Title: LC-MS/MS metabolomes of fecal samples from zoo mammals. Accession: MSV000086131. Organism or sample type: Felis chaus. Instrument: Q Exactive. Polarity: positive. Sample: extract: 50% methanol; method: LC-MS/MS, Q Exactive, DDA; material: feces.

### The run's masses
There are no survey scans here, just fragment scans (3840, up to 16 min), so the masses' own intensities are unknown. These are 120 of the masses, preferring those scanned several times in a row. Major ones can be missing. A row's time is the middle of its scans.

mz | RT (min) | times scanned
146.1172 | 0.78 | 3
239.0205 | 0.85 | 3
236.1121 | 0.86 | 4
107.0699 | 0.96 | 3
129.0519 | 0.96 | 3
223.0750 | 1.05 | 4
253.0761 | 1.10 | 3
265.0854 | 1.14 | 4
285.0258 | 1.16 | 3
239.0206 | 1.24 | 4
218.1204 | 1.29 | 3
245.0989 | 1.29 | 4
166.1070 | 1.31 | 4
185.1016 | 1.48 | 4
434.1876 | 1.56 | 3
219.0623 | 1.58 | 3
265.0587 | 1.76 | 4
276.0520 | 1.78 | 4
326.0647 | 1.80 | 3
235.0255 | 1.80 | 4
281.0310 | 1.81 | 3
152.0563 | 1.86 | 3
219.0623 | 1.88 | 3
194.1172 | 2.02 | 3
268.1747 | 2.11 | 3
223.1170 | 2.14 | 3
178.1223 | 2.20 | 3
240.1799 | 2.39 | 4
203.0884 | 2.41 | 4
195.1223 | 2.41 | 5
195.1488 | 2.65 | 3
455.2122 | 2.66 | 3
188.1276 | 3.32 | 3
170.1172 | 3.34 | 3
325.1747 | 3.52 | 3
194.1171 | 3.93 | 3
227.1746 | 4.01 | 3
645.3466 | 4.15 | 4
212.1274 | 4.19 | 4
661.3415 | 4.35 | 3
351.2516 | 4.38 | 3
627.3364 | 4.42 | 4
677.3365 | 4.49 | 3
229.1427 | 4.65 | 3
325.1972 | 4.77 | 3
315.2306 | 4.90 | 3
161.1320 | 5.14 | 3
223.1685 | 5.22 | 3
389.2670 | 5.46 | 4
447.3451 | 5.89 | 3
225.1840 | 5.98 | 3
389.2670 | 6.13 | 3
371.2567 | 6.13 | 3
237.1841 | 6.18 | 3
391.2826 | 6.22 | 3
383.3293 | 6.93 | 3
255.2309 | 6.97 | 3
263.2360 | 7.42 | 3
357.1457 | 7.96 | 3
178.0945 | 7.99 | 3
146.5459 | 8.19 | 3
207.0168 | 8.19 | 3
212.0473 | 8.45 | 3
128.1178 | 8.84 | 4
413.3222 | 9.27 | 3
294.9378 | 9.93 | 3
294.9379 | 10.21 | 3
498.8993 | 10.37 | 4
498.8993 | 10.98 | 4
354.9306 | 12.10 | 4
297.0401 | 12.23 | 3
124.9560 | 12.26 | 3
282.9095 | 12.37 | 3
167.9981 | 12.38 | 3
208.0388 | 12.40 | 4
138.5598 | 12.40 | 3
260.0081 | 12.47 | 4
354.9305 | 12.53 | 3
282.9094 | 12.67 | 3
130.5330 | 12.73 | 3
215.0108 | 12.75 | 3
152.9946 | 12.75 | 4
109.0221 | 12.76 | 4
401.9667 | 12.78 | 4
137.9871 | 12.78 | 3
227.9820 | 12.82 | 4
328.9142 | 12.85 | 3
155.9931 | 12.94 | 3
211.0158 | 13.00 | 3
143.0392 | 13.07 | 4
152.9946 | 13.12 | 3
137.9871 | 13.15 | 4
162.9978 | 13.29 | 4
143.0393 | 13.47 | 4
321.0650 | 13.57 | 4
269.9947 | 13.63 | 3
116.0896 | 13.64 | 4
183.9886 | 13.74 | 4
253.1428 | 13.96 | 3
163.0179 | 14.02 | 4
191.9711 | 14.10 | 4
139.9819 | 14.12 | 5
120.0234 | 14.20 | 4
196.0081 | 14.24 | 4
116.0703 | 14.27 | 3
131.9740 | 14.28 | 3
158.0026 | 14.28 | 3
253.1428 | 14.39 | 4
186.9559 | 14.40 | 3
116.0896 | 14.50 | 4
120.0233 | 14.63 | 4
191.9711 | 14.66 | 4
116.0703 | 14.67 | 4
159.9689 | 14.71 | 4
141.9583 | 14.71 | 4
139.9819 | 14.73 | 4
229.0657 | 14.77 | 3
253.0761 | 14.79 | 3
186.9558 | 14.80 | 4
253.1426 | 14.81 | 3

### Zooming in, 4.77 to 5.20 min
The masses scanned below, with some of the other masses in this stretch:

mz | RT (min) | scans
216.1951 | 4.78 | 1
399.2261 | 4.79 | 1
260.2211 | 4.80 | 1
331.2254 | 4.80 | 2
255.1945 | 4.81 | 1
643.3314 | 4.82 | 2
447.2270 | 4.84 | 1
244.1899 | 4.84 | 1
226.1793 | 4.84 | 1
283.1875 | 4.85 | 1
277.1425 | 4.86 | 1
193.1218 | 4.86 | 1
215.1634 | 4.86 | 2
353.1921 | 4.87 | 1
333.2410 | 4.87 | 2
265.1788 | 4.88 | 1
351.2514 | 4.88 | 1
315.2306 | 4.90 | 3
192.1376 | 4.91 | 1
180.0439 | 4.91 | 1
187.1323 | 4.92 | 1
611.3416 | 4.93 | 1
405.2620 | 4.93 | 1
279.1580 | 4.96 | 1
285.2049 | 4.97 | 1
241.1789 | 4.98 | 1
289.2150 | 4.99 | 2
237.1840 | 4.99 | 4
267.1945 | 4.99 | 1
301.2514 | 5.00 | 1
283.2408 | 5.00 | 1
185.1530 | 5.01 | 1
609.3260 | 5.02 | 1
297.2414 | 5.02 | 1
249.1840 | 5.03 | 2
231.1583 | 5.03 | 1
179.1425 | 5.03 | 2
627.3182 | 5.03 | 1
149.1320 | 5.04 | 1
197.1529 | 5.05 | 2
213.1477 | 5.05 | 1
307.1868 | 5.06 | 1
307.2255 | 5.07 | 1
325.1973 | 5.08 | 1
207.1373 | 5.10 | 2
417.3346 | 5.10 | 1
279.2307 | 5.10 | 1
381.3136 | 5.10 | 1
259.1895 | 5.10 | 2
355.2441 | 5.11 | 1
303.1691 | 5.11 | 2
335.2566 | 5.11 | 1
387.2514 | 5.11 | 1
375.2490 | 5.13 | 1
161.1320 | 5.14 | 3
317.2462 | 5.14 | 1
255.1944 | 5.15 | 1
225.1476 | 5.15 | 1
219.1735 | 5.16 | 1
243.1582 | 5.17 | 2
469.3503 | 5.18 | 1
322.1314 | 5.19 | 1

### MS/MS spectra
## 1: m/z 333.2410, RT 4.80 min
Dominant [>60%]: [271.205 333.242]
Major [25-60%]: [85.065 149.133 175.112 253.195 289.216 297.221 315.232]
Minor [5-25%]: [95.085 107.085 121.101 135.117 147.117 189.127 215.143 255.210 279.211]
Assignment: Ion C21H33O3+, likely [M+H]+ of C21H32O3; structure open.
Possible structures (probability): Alfaxalone, CC(=O)C1CCC2C3CCC4CC(O)CCC4(C)C3C(=O)CC12C as [M+H]+ 0.13; Pregnanetriolone, CC(O)C1(O)CCC2C3CCC4CC(O)CCC4(C)C3C(=O)CC21C as [M+H-H2O]+ 0.13; CC1OC2C(=O)C3C(CCC4CC(O)CCC43C)C3CCC1C23C as [M+H]+ 0.09; CC(=O)C1CCC2C3CCC4CCC(O)CC4(C)C3C(=O)CC12C as [M+H]+ 0.04; something else 0.61
Annotated peaks: m/z 333.242 C21H33O3+ precursor; m/z 315.232 C21H31O2+ (H2O lost); m/z 297.221 C21H29O+ (2 H2O lost); m/z 289.216 C19H29O2+ (C2H4O lost); m/z 279.211 C21H27+ (3 H2O lost); m/z 271.205 C19H27O+ (C2H6O2 lost); m/z 255.210 C19H27+ (C2H6O3 lost); m/z 253.195 C19H25+; m/z 215.143 C15H19O+; m/z 189.127 C13H17O+; m/z 175.112 C12H15O+; m/z 149.133 C11H17+; m/z 147.117 C11H15+; m/z 135.117 C10H15+; m/z 121.101 C9H13+; m/z 107.085 C8H11+; m/z 95.085 C7H11+; m/z 85.065 C5H9O+

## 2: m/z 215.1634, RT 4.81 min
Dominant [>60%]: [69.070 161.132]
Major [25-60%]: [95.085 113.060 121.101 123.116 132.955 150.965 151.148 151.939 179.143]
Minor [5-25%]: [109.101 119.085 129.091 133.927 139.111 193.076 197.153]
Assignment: The ion is C12H23O3+.
Annotated peaks: m/z 197.153 C12H21O2+ (H2O lost); m/z 179.143 C12H19O+ (2 H2O lost); m/z 161.132 C12H17+ (3 H2O lost); m/z 151.148 C11H19+ (CH2O2 + H2O lost); m/z 139.111 C9H15O+ (C3H8O2 lost); m/z 129.091 C7H13O2+ (C5H10O lost); m/z 123.116 C9H15+ (C3H8O3 lost); m/z 121.101 C9H13+; m/z 119.085 C9H11+; m/z 113.060 C6H9O2+; m/z 109.101 C8H13+; m/z 95.085 C7H11+; m/z 69.070 C5H9+

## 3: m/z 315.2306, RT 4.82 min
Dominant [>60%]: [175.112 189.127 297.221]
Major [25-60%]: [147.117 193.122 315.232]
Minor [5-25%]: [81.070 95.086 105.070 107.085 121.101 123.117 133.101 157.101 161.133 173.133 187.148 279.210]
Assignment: Elutes with scan 1, and together they fit one molecule, C21H32O3, as [M+H]+ there and [M+H-H2O]+ here. The ion is then C21H31O2+.
Annotated peaks: m/z 315.232 C21H31O2+ precursor; m/z 297.221 C21H29O+ (H2O lost); m/z 279.210 C21H27+ (2 H2O lost); m/z 193.122 C12H17O2+; m/z 189.127 C13H17O+; m/z 187.148 C14H19+; m/z 175.112 C12H15O+; m/z 173.133 C13H17+; m/z 161.133 C12H17+; m/z 157.101 C12H13+; m/z 147.117 C11H15+; m/z 133.101 C10H13+; m/z 123.117 C9H15+; m/z 121.101 C9H13+; m/z 107.085 C8H11+; m/z 105.070 C8H9+; m/z 95.086 C7H11+; m/z 81.070 C6H9+

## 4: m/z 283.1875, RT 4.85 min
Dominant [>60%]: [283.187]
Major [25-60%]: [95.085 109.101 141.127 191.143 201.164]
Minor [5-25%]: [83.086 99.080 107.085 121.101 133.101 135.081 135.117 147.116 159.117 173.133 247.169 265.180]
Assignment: Small ions: 141.127 C9H17O+, 99.080 C6H11O+, 83.086 C6H11+.

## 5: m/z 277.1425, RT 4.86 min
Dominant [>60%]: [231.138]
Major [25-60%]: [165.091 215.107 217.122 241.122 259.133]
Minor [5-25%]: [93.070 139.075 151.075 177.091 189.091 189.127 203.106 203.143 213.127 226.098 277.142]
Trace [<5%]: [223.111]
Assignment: Ion C16H21O4+, likely [M+H]+ of C16H20O4; structure open.
Possible structures (probability): CC1=C(C)C(=O)C(CCC2(C)CCC(=O)O2)=C(C)C1=O as [M+H]+ 0.21; CC(=CCC1=C(C)C(=O)C(C)=C(C)C1=O)CCC(=O)O as [M+H]+ 0.16; Tocopheronic acid, CC1=C(C)C(=O)C(CCC(C)(O)CCC(=O)O)=C(C)C1=O as [M+H-H2O]+ 0.07; something else 0.56
Annotated peaks: m/z 277.142 C16H21O4+ precursor; m/z 259.133 C16H19O3+ (H2O lost); m/z 241.122 C16H17O2+ (2 H2O lost); m/z 231.138 C15H19O2+ (CH2O2 lost); m/z 223.111 C16H15O+ (3 H2O lost); m/z 217.122 C14H17O2+ (C2H4O2 lost); m/z 215.107 C14H15O2+ (C2H6O2 lost); m/z 213.127 C15H17O+ (CH2O2 + H2O lost); m/z 203.143 C14H19O+ (C2H2O3 lost); m/z 203.106 C13H15O2+ (C3H6O2 lost); m/z 189.127 C13H17O+ (C3H4O3 lost); m/z 189.091 C12H13O2+ (C4H8O2 lost); m/z 177.091 C11H13O2+; m/z 165.091 C10H13O2+; m/z 151.075 C9H11O2+; m/z 139.075 C8H11O2+; m/z 93.070 C7H9+

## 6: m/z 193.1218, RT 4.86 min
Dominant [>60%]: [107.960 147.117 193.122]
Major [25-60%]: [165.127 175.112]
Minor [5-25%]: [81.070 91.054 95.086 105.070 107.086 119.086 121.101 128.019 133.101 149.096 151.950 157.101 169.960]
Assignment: The ion is C12H17O2+. May be an in-source fragment.
Annotated peaks: m/z 193.122 C12H17O2+ precursor; m/z 175.112 C12H15O+ (H2O lost); m/z 165.127 C11H17O+ (CO lost); m/z 157.101 C12H13+ (2 H2O lost); m/z 149.096 C10H13O+ (C2H4O lost); m/z 147.117 C11H15+ (CH2O2 lost); m/z 133.101 C10H13+ (C2H4O2 lost); m/z 121.101 C9H13+ (C3H4O2 lost); m/z 119.086 C9H11+ (C3H6O2 lost); m/z 107.086 C8H11+ (C4H6O2 lost); m/z 105.070 C8H9+ (C4H8O2 lost); m/z 95.086 C7H11+ (C5H6O2 lost); m/z 91.054 C7H7+; m/z 81.070 C6H9+

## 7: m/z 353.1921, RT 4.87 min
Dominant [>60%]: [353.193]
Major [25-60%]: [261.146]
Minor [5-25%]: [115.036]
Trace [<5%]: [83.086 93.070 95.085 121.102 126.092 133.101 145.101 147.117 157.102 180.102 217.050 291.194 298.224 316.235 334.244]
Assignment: Tentative composition C17H30NaO6+.
Annotated peaks: m/z 353.193 C17H30NaO6+ precursor; m/z 261.146 C14H22NaO3+ (C3H8O3 lost); m/z 157.102 C12H13+; m/z 147.117 C11H15+; m/z 145.101 C11H13+; m/z 133.101 C10H13+; m/z 121.102 C9H13+; m/z 115.036 C3H8NaO3+; m/z 95.085 C7H11+; m/z 93.070 C7H9+; m/z 83.086 C6H11+

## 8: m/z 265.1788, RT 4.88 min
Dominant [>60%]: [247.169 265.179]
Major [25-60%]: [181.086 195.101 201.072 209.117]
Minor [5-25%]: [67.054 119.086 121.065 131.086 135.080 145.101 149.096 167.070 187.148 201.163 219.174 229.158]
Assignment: The ion is C16H25O3+.
Annotated peaks: m/z 265.179 C16H25O3+ precursor; m/z 247.169 C16H23O2+ (H2O lost); m/z 229.158 C16H21O+ (2 H2O lost); m/z 219.174 C15H23O+ (CH2O2 lost); m/z 209.117 C12H17O3+ (C4H8 lost); m/z 201.163 C15H21+ (CH2O2 + H2O lost); m/z 195.101 C11H15O3+ (C5H10 lost); m/z 187.148 C14H19+ (C2H6O3 lost); m/z 181.086 C10H13O3+ (C6H12 lost); m/z 167.070 C9H11O3+ (C7H14 lost); m/z 149.096 C10H13O+; m/z 145.101 C11H13+; m/z 135.080 C9H11O+; m/z 131.086 C10H11+; m/z 121.065 C8H9O+; m/z 119.086 C9H11+; m/z 67.054 C5H7+

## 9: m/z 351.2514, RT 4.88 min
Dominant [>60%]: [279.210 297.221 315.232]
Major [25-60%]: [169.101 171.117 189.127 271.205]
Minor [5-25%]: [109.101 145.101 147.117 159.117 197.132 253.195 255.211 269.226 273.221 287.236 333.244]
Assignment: Ion C21H35O4+, likely [M+H]+ of C21H34O4; structure open. Class: Steroids and steroid derivatives.
Annotated peaks: m/z 315.232 C21H31O2+ (2 H2O lost); m/z 297.221 C21H29O+ (3 H2O lost); m/z 287.236 C20H31O+ (CH2O2 + H2O lost); m/z 279.210 C21H27+; m/z 273.221 C19H29O+ (C2H6O3 lost); m/z 271.205 C19H27O+; m/z 269.226 C20H29+; m/z 255.211 C19H27+; m/z 253.195 C19H25+; m/z 189.127 C13H17O+; m/z 171.117 C13H15+; m/z 169.101 C13H13+; m/z 159.117 C12H15+; m/z 147.117 C11H15+; m/z 145.101 C11H13+; m/z 109.101 C8H13+

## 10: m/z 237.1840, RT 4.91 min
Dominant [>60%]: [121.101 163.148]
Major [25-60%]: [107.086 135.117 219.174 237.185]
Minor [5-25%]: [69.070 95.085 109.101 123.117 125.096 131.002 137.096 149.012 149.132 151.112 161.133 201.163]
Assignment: The ion is C15H25O2+.
Annotated peaks: m/z 237.185 C15H25O2+ precursor; m/z 219.174 C15H23O+ (H2O lost); m/z 201.163 C15H21+ (2 H2O lost); m/z 163.148 C12H19+ (C3H6O2 lost); m/z 161.133 C12H17+ (C3H8O2 lost); m/z 151.112 C10H15O+ (C5H10O lost); m/z 149.132 C11H17+ (C4H8O2 lost); m/z 137.096 C9H13O+; m/z 135.117 C10H15+; m/z 125.096 C8H13O+; m/z 123.117 C9H15+; m/z 121.101 C9H13+; m/z 109.101 C8H13+; m/z 107.086 C8H11+; m/z 95.085 C7H11+; m/z 69.070 C5H9+

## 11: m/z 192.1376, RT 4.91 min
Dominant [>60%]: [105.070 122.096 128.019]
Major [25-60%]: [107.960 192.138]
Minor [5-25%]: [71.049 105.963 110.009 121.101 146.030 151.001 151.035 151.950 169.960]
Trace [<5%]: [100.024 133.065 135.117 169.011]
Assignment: Ion C12H18NO+, likely [M+H]+ of C12H17NO; structure open.
Possible structures for C12H17NO [M+H]+ (probability): C4 0 N-Acyl 2-phenylethylamine, CCCC(=O)NCCc1ccccc1 0.45; N-Phenethylisobutyramide, CC(C)C(=O)NCCc1ccccc1 0.31; something else 0.24
Annotated peaks: m/z 192.138 C12H18NO+ precursor; m/z 135.117 C10H15+ (C2H3NO lost); m/z 133.065 C9H9O+ (C3H9N lost); m/z 122.096 C8H12N+ (C4H6O lost); m/z 121.101 C9H13+ (C3H5NO lost); m/z 105.070 C8H9+ (C4H9NO lost); m/z 71.049 C4H7O+

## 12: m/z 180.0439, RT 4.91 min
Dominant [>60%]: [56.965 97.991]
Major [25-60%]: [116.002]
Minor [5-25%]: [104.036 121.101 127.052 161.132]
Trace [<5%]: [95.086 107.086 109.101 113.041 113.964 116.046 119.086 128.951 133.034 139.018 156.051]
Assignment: Reads as calcium adduct ion (CaC6H10N3O+).

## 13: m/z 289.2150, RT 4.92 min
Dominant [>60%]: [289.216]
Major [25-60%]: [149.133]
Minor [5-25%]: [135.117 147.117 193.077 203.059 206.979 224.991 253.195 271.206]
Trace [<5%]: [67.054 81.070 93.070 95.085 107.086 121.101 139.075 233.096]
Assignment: The ion is C19H29O2+.
Annotated peaks: m/z 289.216 C19H29O2+ precursor; m/z 271.206 C19H27O+ (H2O lost); m/z 253.195 C19H25+ (2 H2O lost); m/z 149.133 C11H17+; m/z 147.117 C11H15+; m/z 139.075 C8H11O2+; m/z 135.117 C10H15+; m/z 121.101 C9H13+; m/z 107.086 C8H11+; m/z 95.085 C7H11+; m/z 93.070 C7H9+; m/z 81.070 C6H9+; m/z 67.054 C5H7+

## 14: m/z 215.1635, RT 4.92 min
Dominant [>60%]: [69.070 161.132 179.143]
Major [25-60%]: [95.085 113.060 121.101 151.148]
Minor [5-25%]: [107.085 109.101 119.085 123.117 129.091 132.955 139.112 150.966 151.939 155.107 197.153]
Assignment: Ion C12H23O3+, likely [M+H]+ of C12H22O3; structure open.
Annotated peaks: m/z 197.153 C12H21O2+ (H2O lost); m/z 179.143 C12H19O+ (2 H2O lost); m/z 161.132 C12H17+ (3 H2O lost); m/z 155.107 C9H15O2+ (C3H8O lost); m/z 151.148 C11H19+ (CH2O2 + H2O lost); m/z 139.112 C9H15O+ (C3H8O2 lost); m/z 129.091 C7H13O2+ (C5H10O lost); m/z 123.117 C9H15+ (C3H8O3 lost); m/z 121.101 C9H13+; m/z 119.085 C9H11+; m/z 113.060 C6H9O2+; m/z 109.101 C8H13+; m/z 107.085 C8H11+; m/z 95.085 C7H11+; m/z 69.070 C5H9+

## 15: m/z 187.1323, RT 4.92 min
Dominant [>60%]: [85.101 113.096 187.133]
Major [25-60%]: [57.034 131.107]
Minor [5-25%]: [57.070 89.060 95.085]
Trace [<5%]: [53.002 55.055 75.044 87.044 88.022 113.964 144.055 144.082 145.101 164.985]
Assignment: The ion is C10H19O3+.
Annotated peaks: m/z 187.133 C10H19O3+ precursor; m/z 131.107 C7H15O2+ (C3H4O lost); m/z 113.096 C7H13O+ (C3H6O2 lost); m/z 95.085 C7H11+ (C3H8O3 lost); m/z 89.060 C4H9O2+ (C6H10O lost); m/z 85.101 C6H13+; m/z 57.070 C4H9+; m/z 57.034 C3H5O+

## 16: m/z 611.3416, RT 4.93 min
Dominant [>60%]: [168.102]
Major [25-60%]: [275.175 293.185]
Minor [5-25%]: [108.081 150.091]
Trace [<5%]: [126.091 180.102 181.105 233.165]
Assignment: Tentative composition C33H47N4O7+. Class: Tetrapyrroles and derivatives. A better scan would help confirm this.
Annotated peaks: m/z 293.185 C16H25N2O3+; m/z 275.175 C16H23N2O2+; m/z 168.102 C9H14NO2+; m/z 150.091 C9H12NO+; m/z 108.081 C7H10N+

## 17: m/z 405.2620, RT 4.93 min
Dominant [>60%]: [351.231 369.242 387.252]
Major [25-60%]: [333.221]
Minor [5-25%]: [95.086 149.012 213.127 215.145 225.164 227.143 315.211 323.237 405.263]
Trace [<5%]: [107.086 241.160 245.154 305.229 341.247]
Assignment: Ion C24H37O5+, likely [M+H]+ of C24H36O5; structure open. Class: Steroids and steroid derivatives.
Possible structures for C24H36O5 [M+H]+ (probability): 12alpha-hydroxy-3,7-diketocholanic acid, CC(CCC(=O)O)C1CCC2C3C(=O)CC4CC(=O)CCC4(C)C3CC(O)C12C 0.15; 3alpha,12alpha-Dihydroxy-6-oxo-5beta-chol-7-en-24-oic Acid, CC(CCC(=O)O)C1CCC2C3=CC(=O)C4CC(O)CCC4(C)C3CC(O)C21C 0.09; 6,7-diketolithocholic acid, CC(CCC(=O)O)C1CCC2C3C(=O)C(=O)C4CC(O)CCC4(C)C3CCC12C 0.04; 3alpha-Hydroxy-1,7-dioxo-5beta-cholan-24-oic Acid, CC(CCC(=O)O)C1CCC2C3C(=O)CC4CC(O)CC(=O)C4(C)C3CCC12C 0.04; 2beta,3beta-Dihydroxy-6-oxo-5alpha-chol-7-en-24-oic acid, CC(CCC(=O)O)C1CCC2C3=CC(=O)C4CC(O)C(O)CC4(C)C3CCC21C 0.03; something else 0.65
Annotated peaks: m/z 405.263 C24H37O5+ precursor; m/z 387.252 C24H35O4+ (H2O lost); m/z 369.242 C24H33O3+ (2 H2O lost); m/z 351.231 C24H31O2+ (3 H2O lost); m/z 333.221 C24H29O+; m/z 323.237 C23H31O+; m/z 315.211 C24H27+; m/z 245.154 C16H21O2+; m/z 227.143 C16H19O+; m/z 225.164 C17H21+; m/z 213.127 C15H17O+; m/z 107.086 C8H11+; m/z 95.086 C7H11+

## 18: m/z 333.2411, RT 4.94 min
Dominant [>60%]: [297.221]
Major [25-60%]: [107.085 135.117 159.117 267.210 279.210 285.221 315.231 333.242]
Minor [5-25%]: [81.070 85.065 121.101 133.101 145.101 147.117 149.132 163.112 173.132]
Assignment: Appears at about the same time as scan 9, and together they fit one molecule, C21H34O4, as [M+H]+ there and [M+H-H2O]+ here. Without that clue: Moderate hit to Alfaxalone, CC(=O)C1CCC2C3CCC4CC(O)CCC4(C)C3C(=O)CC12C; C21H32O3 as [M+H]+. The formula is firmer than the structure. Belongs to Lipids and lipid-like molecules > Steroids and steroid derivatives.
Annotated peaks: m/z 333.242 C21H33O3+ precursor; m/z 315.231 C21H31O2+ (H2O lost); m/z 297.221 C21H29O+ (2 H2O lost); m/z 279.210 C21H27+ (3 H2O lost); m/z 173.132 C13H17+; m/z 159.117 C12H15+; m/z 149.132 C11H17+; m/z 147.117 C11H15+; m/z 145.101 C11H13+; m/z 135.117 C10H15+; m/z 133.101 C10H13+; m/z 121.101 C9H13+; m/z 107.085 C8H11+; m/z 85.065 C5H9O+; m/z 81.070 C6H9+

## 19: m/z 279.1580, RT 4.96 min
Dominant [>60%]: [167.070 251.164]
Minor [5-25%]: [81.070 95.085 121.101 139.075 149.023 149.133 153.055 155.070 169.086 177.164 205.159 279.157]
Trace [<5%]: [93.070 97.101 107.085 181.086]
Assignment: The ion is C16H23O4+.
Annotated peaks: m/z 279.157 C16H23O4+ precursor; m/z 251.164 C15H23O3+ (CO lost); m/z 205.159 C14H21O+ (C2H2O3 lost); m/z 181.086 C10H13O3+ (C6H10O lost); m/z 177.164 C13H21+; m/z 169.086 C9H13O3+; m/z 167.070 C9H11O3+; m/z 155.070 C8H11O3+; m/z 153.055 C8H9O3+; m/z 149.133 C11H17+; m/z 149.023 C8H5O3+; m/z 139.075 C8H11O2+; m/z 121.101 C9H13+; m/z 107.085 C8H11+; m/z 95.085 C7H11+; m/z 81.070 C6H9+

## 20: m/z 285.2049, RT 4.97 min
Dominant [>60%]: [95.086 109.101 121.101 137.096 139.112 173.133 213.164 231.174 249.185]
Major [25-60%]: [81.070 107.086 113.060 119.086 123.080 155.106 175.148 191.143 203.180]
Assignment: The ion is C16H29O4+.
Annotated peaks: m/z 249.185 C16H25O2+ (2 H2O lost); m/z 231.174 C16H23O+ (3 H2O lost); m/z 213.164 C16H21+; m/z 203.180 C15H23+; m/z 191.143 C13H19O+; m/z 175.148 C13H19+; m/z 173.133 C13H17+; m/z 155.106 C9H15O2+; m/z 139.112 C9H15O+; m/z 137.096 C9H13O+; m/z 123.080 C8H11O+; m/z 121.101 C9H13+; m/z 119.086 C9H11+; m/z 113.060 C6H9O2+; m/z 109.101 C8H13+; m/z 107.086 C8H11+; m/z 95.086 C7H11+; m/z 81.070 C6H9+

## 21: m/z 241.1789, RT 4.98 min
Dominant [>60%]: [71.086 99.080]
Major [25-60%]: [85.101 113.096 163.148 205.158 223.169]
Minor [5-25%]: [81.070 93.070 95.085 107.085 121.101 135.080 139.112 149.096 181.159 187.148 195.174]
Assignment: A weak lead: FA 14:2;O, C14H24O3, [M+H]+.
Annotated peaks: m/z 223.169 C14H23O2+ (H2O lost); m/z 205.158 C14H21O+ (2 H2O lost); m/z 195.174 C13H23O+ (CH2O2 lost); m/z 187.148 C14H19+ (3 H2O lost); m/z 181.159 C12H21O+ (C2H4O2 lost); m/z 163.148 C12H19+ (C2H6O3 lost); m/z 139.112 C9H15O+; m/z 121.101 C9H13+; m/z 113.096 C7H13O+; m/z 107.085 C8H11+; m/z 99.080 C6H11O+; m/z 95.085 C7H11+; m/z 93.070 C7H9+; m/z 85.101 C6H13+; m/z 81.070 C6H9+; m/z 71.086 C5H11+

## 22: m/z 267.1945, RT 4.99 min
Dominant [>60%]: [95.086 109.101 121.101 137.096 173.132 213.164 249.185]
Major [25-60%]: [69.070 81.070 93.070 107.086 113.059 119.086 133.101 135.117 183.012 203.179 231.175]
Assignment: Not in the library, but it fragments like 7-methylidene-10-oxo-4-propan-2-ylundec-5-enoic acid (C=C(C=CC(CCC(=O)O)C(C)C)CCC(C)=O) offset by +14.0157 = +CH2. So [M+H]+ of C16H26O3. The formula is firmer than the structure.
Annotated peaks: m/z 249.185 C16H25O2+ (H2O lost); m/z 231.175 C16H23O+ (2 H2O lost); m/z 213.164 C16H21+ (3 H2O lost); m/z 203.179 C15H23+ (CH2O2 + H2O lost); m/z 173.132 C13H17+; m/z 137.096 C9H13O+; m/z 135.117 C10H15+; m/z 133.101 C10H13+; m/z 121.101 C9H13+; m/z 119.086 C9H11+; m/z 113.059 C6H9O2+; m/z 109.101 C8H13+; m/z 107.086 C8H11+; m/z 95.086 C7H11+; m/z 93.070 C7H9+; m/z 81.070 C6H9+; m/z 69.070 C5H9+

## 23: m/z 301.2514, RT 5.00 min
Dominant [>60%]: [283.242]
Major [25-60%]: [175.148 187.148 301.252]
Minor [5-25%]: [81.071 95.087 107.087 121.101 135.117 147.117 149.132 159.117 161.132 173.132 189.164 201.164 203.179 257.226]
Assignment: The ion is C21H33O+. Class: Steroids and steroid derivatives.
Annotated peaks: m/z 301.252 C21H33O+ precursor; m/z 283.242 C21H31+ (H2O lost); m/z 257.226 C19H29+ (C2H4O lost); m/z 203.179 C15H23+ (C6H10O lost); m/z 201.164 C15H21+; m/z 189.164 C14H21+; m/z 187.148 C14H19+; m/z 175.148 C13H19+; m/z 173.132 C13H17+; m/z 161.132 C12H17+; m/z 159.117 C12H15+; m/z 149.132 C11H17+; m/z 147.117 C11H15+; m/z 135.117 C10H15+; m/z 121.101 C9H13+

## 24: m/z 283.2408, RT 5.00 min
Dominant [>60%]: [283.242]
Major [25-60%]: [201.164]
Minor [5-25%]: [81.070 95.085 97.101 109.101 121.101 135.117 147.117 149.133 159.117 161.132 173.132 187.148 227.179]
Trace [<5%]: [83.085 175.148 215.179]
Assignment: The ion is C21H31+.
Possible structures for C21H34O2 [M+H-2H2O]+ (probability): C=CC1CCC2C3C(O)CC4CC(O)CCC4(C)C3CCC12C 0.13; C=CC1CCC2C3CCC4CC(O)CCC4(C)C3CC(O)C12C 0.09; something else 0.78
Annotated peaks: m/z 283.242 C21H31+ precursor; m/z 227.179 C17H23+ (C4H8 lost); m/z 215.179 C16H23+ (C5H8 lost); m/z 201.164 C15H21+ (C6H10 lost); m/z 187.148 C14H19+ (C7H12 lost); m/z 175.148 C13H19+; m/z 173.132 C13H17+; m/z 161.132 C12H17+; m/z 159.117 C12H15+; m/z 149.133 C11H17+; m/z 147.117 C11H15+; m/z 135.117 C10H15+; m/z 121.101 C9H13+; m/z 109.101 C8H13+; m/z 97.101 C7H13+; m/z 95.085 C7H11+; m/z 83.085 C6H11+; m/z 81.070 C6H9+

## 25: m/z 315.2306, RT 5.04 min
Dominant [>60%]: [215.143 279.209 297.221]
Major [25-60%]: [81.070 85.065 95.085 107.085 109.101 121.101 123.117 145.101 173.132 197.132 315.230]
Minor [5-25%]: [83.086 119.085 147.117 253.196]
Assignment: Elutes with scan 18, and together they fit one molecule, C21H32O3, as [M+H]+ there and [M+H-H2O]+ here. That would make the ion C21H31O2+.
Possible structures (probability): Alfaxalone, CC(=O)C1CCC2C3CCC4CC(O)CCC4(C)C3C(=O)CC12C as [M+H-H2O]+ 0.46; 7alpha-hydroxypregnenolone, CC(=O)C1CCC2C3C(O)C=C4CC(O)CCC4(C)C3CCC12C as [M+H-H2O]+ 0.11; CC(=O)C1CCC2C3CC(O)C4CC(O)CCC4(C)C3=CCC12C as [M+H-H2O]+ 0.08; 5beta-pregn-11-ene-3,20-dione, CC(=O)C1CCC2C3CCC4CC(=O)CCC4(C)C3C=CC12C as [M+H]+ 0.05; CC(=O)C1CCC2C3CC4OC45CC(O)CCC5(C)C3CCC12C as [M+H-H2O]+ 0.04; something else 0.26
Annotated peaks: m/z 315.230 C21H31O2+ precursor; m/z 297.221 C21H29O+ (H2O lost); m/z 253.196 C19H25+ (C2H6O2 lost); m/z 215.143 C15H19O+; m/z 197.132 C15H17+; m/z 173.132 C13H17+; m/z 147.117 C11H15+; m/z 145.101 C11H13+; m/z 123.117 C9H15+; m/z 121.101 C9H13+; m/z 119.085 C9H11+; m/z 109.101 C8H13+; m/z 107.085 C8H11+; m/z 95.085 C7H11+; m/z 85.065 C5H9O+; m/z 83.086 C6H11+; m/z 81.070 C6H9+

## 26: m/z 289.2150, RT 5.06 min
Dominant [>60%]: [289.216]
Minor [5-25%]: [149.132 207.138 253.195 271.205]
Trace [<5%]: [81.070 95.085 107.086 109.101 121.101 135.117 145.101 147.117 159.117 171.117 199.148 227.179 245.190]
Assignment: The ion is C19H29O2+. Class: Steroids and steroid derivatives.
Annotated peaks: m/z 289.216 C19H29O2+ precursor; m/z 271.205 C19H27O+ (H2O lost); m/z 253.195 C19H25+ (2 H2O lost); m/z 245.190 C17H25O+ (C2H4O lost); m/z 227.179 C17H23+ (C2H6O2 lost); m/z 207.138 C13H19O2+ (C6H10 lost); m/z 199.148 C15H19+ (C4H10O2 lost); m/z 171.117 C13H15+; m/z 159.117 C12H15+; m/z 149.132 C11H17+; m/z 147.117 C11H15+; m/z 145.101 C11H13+; m/z 135.117 C10H15+; m/z 121.101 C9H13+; m/z 109.101 C8H13+; m/z 107.086 C8H11+; m/z 95.085 C7H11+; m/z 81.070 C6H9+

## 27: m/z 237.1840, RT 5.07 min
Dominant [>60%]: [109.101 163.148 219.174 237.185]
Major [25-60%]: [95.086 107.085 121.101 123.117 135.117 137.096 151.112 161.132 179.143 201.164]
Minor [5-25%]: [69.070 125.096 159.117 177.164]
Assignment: The ion is C15H25O2+.
Annotated peaks: m/z 237.185 C15H25O2+ precursor; m/z 219.174 C15H23O+ (H2O lost); m/z 201.164 C15H21+ (2 H2O lost); m/z 179.143 C12H19O+ (C3H6O lost); m/z 177.164 C13H21+ (C2H4O2 lost); m/z 163.148 C12H19+ (C3H6O2 lost); m/z 161.132 C12H17+ (C3H8O2 lost); m/z 159.117 C12H15+; m/z 151.112 C10H15O+ (C5H10O lost); m/z 137.096 C9H13O+; m/z 135.117 C10H15+; m/z 125.096 C8H13O+; m/z 123.117 C9H15+; m/z 121.101 C9H13+; m/z 109.101 C8H13+; m/z 107.085 C8H11+; m/z 95.086 C7H11+; m/z 69.070 C5H9+

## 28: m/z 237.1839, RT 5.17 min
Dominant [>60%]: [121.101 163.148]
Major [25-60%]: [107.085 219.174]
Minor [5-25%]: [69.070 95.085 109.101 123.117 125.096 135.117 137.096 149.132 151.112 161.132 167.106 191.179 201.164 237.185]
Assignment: The ion is C15H25O2+.
Annotated peaks: m/z 237.185 C15H25O2+ precursor; m/z 219.174 C15H23O+ (H2O lost); m/z 201.164 C15H21+ (2 H2O lost); m/z 191.179 C14H23+ (CH2O2 lost); m/z 167.106 C10H15O2+ (C5H10 lost); m/z 163.148 C12H19+ (C3H6O2 lost); m/z 161.132 C12H17+ (C3H8O2 lost); m/z 151.112 C10H15O+ (C5H10O lost); m/z 149.132 C11H17+ (C4H8O2 lost); m/z 137.096 C9H13O+; m/z 135.117 C10H15+; m/z 125.096 C8H13O+; m/z 123.117 C9H15+; m/z 121.101 C9H13+; m/z 109.101 C8H13+; m/z 107.085 C8H11+; m/z 95.085 C7H11+; m/z 69.070 C5H9+

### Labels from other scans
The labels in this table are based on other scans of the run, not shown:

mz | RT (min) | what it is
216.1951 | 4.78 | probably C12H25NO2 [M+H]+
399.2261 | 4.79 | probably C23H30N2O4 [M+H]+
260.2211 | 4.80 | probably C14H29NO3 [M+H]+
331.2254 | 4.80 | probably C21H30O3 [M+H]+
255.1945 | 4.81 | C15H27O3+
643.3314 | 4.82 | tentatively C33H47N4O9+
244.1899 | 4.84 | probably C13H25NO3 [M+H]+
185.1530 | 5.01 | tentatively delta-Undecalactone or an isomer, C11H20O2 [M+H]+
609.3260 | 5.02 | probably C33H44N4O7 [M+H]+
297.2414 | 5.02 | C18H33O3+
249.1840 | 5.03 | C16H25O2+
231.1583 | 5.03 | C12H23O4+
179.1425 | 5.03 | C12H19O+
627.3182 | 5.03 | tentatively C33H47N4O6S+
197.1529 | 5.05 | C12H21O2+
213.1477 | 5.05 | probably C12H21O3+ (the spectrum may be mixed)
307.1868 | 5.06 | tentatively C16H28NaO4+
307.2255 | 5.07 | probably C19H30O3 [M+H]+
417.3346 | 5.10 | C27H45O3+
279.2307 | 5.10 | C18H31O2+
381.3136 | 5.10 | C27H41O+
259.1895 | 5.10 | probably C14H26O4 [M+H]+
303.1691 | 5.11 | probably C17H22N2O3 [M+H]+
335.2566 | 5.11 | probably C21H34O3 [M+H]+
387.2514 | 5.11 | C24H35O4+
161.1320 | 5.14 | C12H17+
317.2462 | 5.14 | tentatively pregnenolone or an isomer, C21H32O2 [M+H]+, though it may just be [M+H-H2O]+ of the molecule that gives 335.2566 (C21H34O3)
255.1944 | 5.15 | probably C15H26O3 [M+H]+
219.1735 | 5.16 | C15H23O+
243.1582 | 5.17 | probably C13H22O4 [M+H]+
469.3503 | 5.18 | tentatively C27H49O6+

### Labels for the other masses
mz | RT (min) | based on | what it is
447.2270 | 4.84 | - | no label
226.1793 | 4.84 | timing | probably [M+H-H2O]+ of the molecule that gives 244.1899 (C13H25NO3)
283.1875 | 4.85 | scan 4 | no label
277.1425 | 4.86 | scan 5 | probably C16H20O4 [M+H]+
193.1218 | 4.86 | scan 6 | C12H17O2+
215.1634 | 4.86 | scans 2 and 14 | probably C12H22O3 [M+H]+
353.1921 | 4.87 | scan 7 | tentatively C17H30NaO6+
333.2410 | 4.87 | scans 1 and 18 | tentatively Alfaxalone or an isomer, C21H32O3 [M+H]+
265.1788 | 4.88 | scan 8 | C16H25O3+
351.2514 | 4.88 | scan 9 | probably C21H34O4 [M+H]+
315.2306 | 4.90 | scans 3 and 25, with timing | probably [M+H-H2O]+ of the molecule that gives 333.2410 (tentatively Alfaxalone or an isomer)
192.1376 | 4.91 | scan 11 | probably C12H17NO [M+H]+
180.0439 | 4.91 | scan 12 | probably a calcium adduct ion
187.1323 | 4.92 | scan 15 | C10H19O3+
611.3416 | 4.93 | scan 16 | tentatively C33H47N4O7+
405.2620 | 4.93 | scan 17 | probably C24H36O5 [M+H]+
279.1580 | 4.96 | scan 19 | C16H23O4+
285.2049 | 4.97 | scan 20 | C16H29O4+
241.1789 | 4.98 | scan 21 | tentatively FA 14:2;O, C14H24O3 [M+H]+
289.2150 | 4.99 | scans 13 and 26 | C19H29O2+
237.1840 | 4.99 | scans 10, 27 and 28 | C15H25O2+
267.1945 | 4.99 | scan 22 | probably C16H26O3 [M+H]+
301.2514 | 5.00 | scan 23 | C21H33O+
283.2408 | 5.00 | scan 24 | C21H31+
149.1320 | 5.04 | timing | probably [M+H-2H2O]+ of the molecule that gives 185.1530 (tentatively delta-Undecalactone or an isomer)
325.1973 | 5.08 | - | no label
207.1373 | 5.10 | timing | probably [M+H-2H2O]+ of the molecule that gives 243.1582 (C13H22O4)
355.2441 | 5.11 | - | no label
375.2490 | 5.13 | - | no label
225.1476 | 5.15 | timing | probably [M+H-H2O]+ of the molecule that gives 243.1582 (C13H22O4)
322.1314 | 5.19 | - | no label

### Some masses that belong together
- At 4.84 min, 2 masses probably come from one molecule, C13H25NO3: 244.1899 [M+H]+ and 226.1793 [M+H-H2O]+.
- At 4.87 min, 2 masses probably come from one molecule, tentatively Alfaxalone or an isomer (C21H32O3): 333.2410 [M+H]+ and 315.2306 [M+H-H2O]+.
- At 5.01 min, 2 masses probably come from one molecule, tentatively delta-Undecalactone or an isomer (C11H20O2): 185.1530 [M+H]+ and 149.1320 [M+H-2H2O]+.
- At 5.17 min, 3 masses probably come from one molecule, C13H22O4: 243.1582 [M+H]+, 225.1476 [M+H-H2O]+ and 207.1373 [M+H-2H2O]+.